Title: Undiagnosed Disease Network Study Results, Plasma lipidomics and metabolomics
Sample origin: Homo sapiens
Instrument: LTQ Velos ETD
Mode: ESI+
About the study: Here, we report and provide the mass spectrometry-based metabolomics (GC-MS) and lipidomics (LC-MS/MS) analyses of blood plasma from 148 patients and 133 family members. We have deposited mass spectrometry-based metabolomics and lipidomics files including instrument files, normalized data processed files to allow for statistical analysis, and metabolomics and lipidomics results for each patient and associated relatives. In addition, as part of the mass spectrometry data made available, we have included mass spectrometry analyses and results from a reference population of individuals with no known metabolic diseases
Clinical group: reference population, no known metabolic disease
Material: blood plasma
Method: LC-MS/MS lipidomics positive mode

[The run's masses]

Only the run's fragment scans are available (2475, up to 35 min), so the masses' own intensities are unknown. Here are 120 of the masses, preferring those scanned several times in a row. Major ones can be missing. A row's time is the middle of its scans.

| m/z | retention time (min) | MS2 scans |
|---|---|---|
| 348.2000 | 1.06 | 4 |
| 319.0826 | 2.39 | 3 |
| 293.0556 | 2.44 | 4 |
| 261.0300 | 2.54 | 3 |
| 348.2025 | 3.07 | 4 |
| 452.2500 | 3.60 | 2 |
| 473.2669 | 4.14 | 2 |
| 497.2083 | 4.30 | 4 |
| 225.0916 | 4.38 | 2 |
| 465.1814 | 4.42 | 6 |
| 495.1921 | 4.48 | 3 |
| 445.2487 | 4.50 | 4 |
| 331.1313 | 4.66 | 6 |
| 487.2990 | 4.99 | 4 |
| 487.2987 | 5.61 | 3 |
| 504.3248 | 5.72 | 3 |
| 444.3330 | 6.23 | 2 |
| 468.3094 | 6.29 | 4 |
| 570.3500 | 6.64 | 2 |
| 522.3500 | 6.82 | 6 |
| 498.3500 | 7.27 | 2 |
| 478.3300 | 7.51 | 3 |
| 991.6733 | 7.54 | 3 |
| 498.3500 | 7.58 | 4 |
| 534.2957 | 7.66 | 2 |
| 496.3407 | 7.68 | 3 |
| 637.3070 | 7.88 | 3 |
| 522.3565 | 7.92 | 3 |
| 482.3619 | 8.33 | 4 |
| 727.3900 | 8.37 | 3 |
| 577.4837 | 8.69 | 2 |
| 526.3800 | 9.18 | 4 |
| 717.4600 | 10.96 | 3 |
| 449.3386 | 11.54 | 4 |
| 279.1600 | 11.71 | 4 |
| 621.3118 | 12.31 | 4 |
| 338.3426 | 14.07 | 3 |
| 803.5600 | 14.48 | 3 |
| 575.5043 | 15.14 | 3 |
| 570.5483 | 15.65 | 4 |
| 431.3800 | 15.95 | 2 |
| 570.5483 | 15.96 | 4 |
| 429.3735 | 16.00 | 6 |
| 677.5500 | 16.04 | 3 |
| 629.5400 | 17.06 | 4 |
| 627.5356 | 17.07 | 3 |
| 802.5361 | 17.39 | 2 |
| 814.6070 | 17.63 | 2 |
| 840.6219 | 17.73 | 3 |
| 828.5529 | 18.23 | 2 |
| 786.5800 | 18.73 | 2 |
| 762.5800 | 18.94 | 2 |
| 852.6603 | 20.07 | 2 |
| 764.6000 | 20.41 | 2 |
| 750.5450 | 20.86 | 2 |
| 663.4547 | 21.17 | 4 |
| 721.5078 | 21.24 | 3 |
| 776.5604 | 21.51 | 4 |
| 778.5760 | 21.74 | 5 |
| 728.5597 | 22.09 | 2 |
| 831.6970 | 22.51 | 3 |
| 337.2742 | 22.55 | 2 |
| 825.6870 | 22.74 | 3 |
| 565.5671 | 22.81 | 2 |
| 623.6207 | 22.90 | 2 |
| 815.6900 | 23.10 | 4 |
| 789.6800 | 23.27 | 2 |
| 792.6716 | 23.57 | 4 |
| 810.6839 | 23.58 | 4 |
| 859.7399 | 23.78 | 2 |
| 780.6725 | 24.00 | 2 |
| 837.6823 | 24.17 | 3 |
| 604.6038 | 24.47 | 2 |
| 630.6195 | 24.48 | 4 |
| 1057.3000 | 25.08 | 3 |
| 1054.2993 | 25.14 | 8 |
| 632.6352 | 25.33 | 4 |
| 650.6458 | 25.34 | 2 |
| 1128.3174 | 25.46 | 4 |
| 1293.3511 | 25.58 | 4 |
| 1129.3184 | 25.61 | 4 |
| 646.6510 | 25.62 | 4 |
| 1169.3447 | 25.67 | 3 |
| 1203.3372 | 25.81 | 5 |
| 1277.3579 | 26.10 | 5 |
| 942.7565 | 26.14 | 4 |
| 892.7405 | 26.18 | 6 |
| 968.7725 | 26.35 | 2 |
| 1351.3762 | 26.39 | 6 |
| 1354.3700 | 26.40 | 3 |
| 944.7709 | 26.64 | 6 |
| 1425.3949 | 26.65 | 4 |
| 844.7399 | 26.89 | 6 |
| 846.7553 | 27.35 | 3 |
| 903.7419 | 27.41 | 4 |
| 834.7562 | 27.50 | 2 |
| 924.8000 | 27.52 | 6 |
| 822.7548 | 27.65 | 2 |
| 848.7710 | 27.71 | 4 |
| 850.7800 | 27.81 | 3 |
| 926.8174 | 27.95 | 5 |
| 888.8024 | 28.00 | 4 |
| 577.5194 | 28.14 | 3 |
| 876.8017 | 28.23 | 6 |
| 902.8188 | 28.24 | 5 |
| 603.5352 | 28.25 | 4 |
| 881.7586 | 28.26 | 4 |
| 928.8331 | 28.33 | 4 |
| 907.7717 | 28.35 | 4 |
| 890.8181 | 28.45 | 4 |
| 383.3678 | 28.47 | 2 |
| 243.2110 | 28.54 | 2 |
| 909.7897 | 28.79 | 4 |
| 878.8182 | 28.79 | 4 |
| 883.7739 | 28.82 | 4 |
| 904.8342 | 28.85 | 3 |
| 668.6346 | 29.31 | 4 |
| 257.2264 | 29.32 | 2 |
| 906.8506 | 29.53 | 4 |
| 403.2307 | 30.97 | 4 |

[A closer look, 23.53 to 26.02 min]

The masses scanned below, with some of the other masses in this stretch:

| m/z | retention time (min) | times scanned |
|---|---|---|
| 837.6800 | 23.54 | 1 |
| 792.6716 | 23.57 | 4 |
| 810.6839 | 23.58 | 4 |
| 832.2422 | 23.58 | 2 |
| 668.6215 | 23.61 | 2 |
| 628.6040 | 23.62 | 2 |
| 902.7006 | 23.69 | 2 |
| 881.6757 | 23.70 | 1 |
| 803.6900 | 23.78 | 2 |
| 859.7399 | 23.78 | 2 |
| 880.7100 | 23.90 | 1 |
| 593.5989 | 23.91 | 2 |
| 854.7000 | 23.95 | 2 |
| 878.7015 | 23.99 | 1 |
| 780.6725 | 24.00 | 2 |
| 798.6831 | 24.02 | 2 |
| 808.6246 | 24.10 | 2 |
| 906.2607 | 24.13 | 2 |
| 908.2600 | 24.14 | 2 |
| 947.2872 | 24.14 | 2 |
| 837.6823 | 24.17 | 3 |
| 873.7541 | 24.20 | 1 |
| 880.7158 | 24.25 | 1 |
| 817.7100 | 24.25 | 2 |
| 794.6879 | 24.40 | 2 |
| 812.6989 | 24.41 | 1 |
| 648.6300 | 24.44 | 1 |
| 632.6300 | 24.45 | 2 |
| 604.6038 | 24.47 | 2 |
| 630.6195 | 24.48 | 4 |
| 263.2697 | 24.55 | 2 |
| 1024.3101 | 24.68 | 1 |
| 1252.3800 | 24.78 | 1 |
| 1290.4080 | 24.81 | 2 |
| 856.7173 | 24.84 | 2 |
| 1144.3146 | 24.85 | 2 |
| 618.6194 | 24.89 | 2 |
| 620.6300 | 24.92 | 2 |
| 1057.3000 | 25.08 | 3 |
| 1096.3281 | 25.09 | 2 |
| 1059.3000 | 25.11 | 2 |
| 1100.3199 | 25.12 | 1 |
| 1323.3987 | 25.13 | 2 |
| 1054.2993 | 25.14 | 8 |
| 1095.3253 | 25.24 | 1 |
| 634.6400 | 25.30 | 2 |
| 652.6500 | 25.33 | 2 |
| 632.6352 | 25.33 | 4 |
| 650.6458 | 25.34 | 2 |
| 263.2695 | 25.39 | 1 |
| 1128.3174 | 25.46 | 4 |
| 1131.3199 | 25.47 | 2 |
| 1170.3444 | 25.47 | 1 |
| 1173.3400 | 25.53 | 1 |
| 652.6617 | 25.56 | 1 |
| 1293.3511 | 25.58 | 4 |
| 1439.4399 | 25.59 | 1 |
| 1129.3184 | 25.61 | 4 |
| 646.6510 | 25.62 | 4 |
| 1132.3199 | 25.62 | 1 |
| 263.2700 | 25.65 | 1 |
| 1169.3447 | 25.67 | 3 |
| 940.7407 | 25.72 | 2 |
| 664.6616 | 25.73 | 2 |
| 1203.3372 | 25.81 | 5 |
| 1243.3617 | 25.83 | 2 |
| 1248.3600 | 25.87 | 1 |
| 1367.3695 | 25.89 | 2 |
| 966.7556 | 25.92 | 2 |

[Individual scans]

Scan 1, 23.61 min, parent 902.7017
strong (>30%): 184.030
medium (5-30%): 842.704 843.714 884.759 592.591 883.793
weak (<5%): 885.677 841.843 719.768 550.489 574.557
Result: Tentative composition C54H97NO7P+. This scan alone may not settle the call. (p = 0.79).
Peak formulas, by exact mass:
184.030: C8H9O3P+•

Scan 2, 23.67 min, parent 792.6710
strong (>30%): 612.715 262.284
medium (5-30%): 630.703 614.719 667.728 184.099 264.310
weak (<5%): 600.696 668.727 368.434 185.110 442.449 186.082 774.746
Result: Composition C48H90NO7+; not identified further. This scan alone may not settle the call. Much of the strong signal is not assigned to this ion.

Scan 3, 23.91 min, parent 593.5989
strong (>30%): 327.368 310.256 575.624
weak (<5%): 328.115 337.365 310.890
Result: Composition C38H77N2O2+; not identified further. This scan alone may not settle the call. Much of the strong signal is not assigned to this ion.

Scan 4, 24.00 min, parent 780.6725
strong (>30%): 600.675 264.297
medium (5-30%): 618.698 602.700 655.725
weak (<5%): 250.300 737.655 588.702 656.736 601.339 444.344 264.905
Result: Composition C47H90NO7+; not identified further. This scan alone may not settle the call.

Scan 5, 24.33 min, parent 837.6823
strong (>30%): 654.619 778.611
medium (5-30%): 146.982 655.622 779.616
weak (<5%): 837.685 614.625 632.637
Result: Probably SM 42:1;O2, C47H95N2O6P, as [M+Na]+. (p = 0.82).
Peak formulas, by exact mass:
146.982: C2H5NaO4P+
778.611: C44H86NNaO6P+ (loss of C3H9N)
837.685: precursor

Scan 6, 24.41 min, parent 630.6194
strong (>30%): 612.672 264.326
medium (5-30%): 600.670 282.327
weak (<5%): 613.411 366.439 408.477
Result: Composition C42H80NO2+; not identified further. This scan alone may not settle the call. Much of the strong signal is not assigned to this ion.

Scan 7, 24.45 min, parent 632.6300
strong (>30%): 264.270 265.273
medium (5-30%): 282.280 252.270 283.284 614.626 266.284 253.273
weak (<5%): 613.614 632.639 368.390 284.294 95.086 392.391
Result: Likely inorganic or metal-containing ion. This scan alone may not settle the call. (p = 0.75)

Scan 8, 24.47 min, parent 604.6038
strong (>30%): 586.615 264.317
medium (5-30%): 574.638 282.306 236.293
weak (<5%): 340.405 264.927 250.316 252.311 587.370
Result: Composition C40H78NO2+; not identified further. This scan alone may not settle the call. Much of the strong signal is not assigned to this ion.

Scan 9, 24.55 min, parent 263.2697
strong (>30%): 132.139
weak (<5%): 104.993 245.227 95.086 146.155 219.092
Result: Tentative composition C14H35N2O2+. (p = 0.74).
Peak formulas, by exact mass:
132.139: C7H18NO+ (loss of C7H17NO)

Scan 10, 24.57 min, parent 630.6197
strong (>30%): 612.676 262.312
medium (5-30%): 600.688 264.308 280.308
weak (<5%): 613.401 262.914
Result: Composition C42H80NO2+; not identified further. This scan alone may not settle the call. Much of the strong signal is not assigned to this ion.

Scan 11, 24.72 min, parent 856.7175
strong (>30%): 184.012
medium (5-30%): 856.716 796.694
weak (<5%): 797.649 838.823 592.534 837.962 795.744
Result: Tentative composition C50H99NO7P+. This scan alone may not settle the call.

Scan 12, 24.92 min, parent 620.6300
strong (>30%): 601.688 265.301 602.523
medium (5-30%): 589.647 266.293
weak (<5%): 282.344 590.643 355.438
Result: Likely inorganic or metal-containing ion. This scan alone may not settle the call. (p = 0.78)

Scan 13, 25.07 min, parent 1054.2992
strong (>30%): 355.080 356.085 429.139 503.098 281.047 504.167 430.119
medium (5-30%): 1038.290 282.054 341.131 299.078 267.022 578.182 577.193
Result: Likely siloxane background ion. This scan alone may not settle the call. (p = 0.93)

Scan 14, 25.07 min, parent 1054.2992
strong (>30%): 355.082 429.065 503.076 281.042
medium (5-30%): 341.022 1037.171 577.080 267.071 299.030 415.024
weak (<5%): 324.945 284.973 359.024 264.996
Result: Likely siloxane background ion. This scan alone may not settle the call. (p = 0.93)

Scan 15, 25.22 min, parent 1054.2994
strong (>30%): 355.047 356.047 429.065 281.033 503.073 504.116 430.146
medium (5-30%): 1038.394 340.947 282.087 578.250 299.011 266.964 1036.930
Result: Likely siloxane background ion. This scan alone may not settle the call. (p = 0.93)

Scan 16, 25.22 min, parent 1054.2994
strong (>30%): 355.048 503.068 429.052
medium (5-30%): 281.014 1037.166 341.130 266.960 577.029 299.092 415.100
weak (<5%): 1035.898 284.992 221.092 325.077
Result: Likely siloxane background ion. This scan alone may not settle the call. (p = 0.93)

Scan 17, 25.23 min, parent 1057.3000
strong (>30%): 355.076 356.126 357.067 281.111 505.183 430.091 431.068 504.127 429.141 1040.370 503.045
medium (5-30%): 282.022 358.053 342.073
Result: Likely siloxane background ion. This scan alone may not settle the call. (p = 0.93)

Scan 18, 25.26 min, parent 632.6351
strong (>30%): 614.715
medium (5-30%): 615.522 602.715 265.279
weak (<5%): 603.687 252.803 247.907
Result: Likely inorganic or metal-containing ion. (p = 0.65)

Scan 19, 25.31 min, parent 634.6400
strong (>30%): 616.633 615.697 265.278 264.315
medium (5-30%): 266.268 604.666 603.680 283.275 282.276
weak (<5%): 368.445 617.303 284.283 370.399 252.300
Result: Tentative composition C42H82NO2+. What was isolated is the M+2 isotope of that ion.

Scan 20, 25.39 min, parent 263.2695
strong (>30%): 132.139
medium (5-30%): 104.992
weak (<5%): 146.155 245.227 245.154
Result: Tentative composition C14H35N2O2+. (p = 0.74).
Peak formulas, by exact mass:
132.139: C7H18NO+ (loss of C7H17NO)

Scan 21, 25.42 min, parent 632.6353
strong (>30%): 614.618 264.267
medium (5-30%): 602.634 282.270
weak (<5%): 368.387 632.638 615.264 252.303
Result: Composition C42H82NO2+; not identified further. This scan alone may not settle the call.

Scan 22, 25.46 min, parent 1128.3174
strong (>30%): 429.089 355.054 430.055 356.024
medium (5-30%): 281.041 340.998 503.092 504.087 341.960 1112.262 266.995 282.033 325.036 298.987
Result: Likely siloxane background ion. This scan alone may not settle the call. (p = 0.93)

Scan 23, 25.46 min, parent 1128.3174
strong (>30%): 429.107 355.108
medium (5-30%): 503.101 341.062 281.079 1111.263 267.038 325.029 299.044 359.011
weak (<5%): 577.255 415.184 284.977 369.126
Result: Likely siloxane background ion. This scan alone may not settle the call. (p = 0.93)

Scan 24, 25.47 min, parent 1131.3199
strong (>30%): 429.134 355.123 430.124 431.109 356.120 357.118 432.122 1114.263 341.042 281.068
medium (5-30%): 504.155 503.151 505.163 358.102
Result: Tentative composition C50H60NaO28+. (p = 0.52).
Peak formulas, by exact mass:
341.042: C19H10NaO5+
356.120: C27H16O+•
357.118: C16H21O9+
358.102: C17H19NaO7+•
429.134: C26H21O6+
430.124: C20H23NaO9+•
432.122: C25H20O7+•
503.151: C32H23O6+
504.155: C30H25NaO6+•
505.163: C30H26NaO6+

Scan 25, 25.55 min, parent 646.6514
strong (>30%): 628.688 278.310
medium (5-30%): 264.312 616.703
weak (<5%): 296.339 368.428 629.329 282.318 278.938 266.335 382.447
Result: Composition C43H84NO2+; not identified further. This scan alone may not settle the call. Much of the strong signal is not assigned to this ion.

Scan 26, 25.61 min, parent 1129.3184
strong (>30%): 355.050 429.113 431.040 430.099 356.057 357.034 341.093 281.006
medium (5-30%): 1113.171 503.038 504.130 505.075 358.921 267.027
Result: Likely siloxane background ion. This scan alone may not settle the call. (p = 0.93)

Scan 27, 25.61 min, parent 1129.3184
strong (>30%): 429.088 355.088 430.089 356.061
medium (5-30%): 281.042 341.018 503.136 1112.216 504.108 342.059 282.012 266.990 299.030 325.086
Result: Likely siloxane background ion. This scan alone may not settle the call. (p = 0.93)

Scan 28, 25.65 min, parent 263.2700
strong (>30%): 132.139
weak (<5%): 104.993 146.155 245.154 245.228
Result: Tentative composition C14H35N2O2+. (p = 0.74).
Peak formulas, by exact mass:
132.139: C7H18NO+ (loss of C7H17NO)

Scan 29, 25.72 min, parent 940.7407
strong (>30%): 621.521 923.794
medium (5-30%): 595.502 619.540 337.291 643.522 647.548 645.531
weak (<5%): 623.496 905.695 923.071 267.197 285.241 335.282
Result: Tentative composition C61H98NO6+.

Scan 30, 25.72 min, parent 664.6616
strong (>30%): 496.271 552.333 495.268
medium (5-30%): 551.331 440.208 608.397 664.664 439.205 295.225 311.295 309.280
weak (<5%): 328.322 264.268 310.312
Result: Tentative composition C43H86NO3+. Much of the strong signal is not assigned to this ion.

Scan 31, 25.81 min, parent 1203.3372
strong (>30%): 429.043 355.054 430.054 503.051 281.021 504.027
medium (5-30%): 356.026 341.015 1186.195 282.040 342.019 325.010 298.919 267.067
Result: Likely siloxane background ion. This scan alone may not settle the call. (p = 0.93)

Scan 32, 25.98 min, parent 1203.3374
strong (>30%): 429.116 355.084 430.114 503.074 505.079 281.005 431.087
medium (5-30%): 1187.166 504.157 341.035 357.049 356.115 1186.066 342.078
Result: Likely siloxane background ion. This scan alone may not settle the call. (p = 0.93)

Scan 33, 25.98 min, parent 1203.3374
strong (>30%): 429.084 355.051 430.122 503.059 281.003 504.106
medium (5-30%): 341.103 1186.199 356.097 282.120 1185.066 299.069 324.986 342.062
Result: Likely siloxane background ion. This scan alone may not settle the call. (p = 0.93)

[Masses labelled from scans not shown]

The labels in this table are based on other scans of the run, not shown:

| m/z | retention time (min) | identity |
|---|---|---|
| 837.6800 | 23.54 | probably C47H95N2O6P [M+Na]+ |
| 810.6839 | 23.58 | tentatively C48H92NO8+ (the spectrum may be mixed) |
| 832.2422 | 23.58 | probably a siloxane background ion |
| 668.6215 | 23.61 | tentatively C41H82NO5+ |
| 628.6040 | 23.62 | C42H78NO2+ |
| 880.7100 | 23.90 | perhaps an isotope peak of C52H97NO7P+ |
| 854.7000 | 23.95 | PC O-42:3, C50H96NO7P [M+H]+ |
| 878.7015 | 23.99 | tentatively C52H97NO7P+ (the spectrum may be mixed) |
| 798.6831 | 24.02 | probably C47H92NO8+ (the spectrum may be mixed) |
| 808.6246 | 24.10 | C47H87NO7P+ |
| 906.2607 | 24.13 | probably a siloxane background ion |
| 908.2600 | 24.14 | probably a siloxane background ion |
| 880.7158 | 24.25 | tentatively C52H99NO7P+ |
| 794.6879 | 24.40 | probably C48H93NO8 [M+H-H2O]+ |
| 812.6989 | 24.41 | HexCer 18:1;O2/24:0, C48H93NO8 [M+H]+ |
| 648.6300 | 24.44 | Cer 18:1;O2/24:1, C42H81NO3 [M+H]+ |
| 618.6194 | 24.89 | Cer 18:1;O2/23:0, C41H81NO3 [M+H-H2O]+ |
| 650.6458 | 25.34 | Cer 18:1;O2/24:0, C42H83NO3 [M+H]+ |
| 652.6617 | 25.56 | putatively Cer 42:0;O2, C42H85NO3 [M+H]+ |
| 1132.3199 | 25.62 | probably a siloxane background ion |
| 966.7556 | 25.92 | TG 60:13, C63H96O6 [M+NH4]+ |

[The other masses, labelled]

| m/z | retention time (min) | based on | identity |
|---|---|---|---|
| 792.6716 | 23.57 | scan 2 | probably C48H90NO7+ (the spectrum may be mixed) |
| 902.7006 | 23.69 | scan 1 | tentatively C54H97NO7P+ |
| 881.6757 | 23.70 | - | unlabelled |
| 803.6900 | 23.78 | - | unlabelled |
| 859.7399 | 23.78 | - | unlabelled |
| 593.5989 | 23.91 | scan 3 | probably C38H77N2O2+ (the spectrum may be mixed) |
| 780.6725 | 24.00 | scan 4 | probably C47H90NO7+ |
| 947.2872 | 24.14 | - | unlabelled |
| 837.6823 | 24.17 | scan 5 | likely SM 42:1;O2, C47H95N2O6P [M+Na]+ |
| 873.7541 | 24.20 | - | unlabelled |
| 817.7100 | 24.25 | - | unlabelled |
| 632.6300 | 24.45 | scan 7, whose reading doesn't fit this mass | unlabelled |
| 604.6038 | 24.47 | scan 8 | probably C40H78NO2+ (the spectrum may be mixed) |
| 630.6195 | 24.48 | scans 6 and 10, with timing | probably [M+H-H2O]+ of the molecule that gives 648.6300 (Cer 18:1;O2/24:1) |
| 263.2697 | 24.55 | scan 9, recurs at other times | tentatively C14H35N2O2+ (perhaps background, or a peak's tail) |
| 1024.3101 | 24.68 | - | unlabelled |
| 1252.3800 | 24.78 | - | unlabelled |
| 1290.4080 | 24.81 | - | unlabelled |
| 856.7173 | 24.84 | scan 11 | tentatively C50H99NO7P+ |
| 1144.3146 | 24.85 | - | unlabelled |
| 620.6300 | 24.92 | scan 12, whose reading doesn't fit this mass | unlabelled |
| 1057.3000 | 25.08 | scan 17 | probably a siloxane background ion |
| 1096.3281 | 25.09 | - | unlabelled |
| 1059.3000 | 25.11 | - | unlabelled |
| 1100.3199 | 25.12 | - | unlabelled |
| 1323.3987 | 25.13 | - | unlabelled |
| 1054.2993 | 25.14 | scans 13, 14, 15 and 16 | probably a siloxane background ion |
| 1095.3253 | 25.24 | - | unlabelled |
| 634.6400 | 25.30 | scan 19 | perhaps an isotope peak of C42H82NO2+ |
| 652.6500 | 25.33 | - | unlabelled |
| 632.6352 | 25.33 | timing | probably [M+H-H2O]+ of the molecule that gives 650.6458 (Cer 18:1;O2/24:0) |
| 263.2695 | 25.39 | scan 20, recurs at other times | tentatively C14H35N2O2+ (perhaps background, or a peak's tail) |
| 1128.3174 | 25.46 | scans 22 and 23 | probably a siloxane background ion |
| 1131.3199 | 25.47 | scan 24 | tentatively C50H60NaO28+ |
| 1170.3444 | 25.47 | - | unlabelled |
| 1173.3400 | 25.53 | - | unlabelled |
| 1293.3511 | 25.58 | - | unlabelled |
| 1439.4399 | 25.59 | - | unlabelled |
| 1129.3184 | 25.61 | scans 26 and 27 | probably a siloxane background ion |
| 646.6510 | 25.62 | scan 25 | probably C43H84NO2+ (the spectrum may be mixed) |
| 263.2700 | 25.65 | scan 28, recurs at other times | tentatively C14H35N2O2+ (perhaps background, or a peak's tail) |
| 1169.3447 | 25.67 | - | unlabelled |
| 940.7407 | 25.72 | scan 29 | tentatively C61H98NO6+ |
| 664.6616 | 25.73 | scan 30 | tentatively C43H86NO3+ (the spectrum may be mixed) |
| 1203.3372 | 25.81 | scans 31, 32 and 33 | probably a siloxane background ion |
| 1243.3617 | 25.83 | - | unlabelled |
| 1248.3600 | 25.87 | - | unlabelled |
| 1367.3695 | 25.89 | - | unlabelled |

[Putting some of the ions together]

- At 24.44 min, 2 masses probably come from one molecule, Cer 18:1;O2/24:1 (C42H81NO3): 648.6300 [M+H]+ and 630.6195 [M+H-H2O]+.
- At 25.34 min, 2 masses probably come from one molecule, Cer 18:1;O2/24:0 (C42H83NO3): 650.6458 [M+H]+ and 632.6352 [M+H-H2O]+.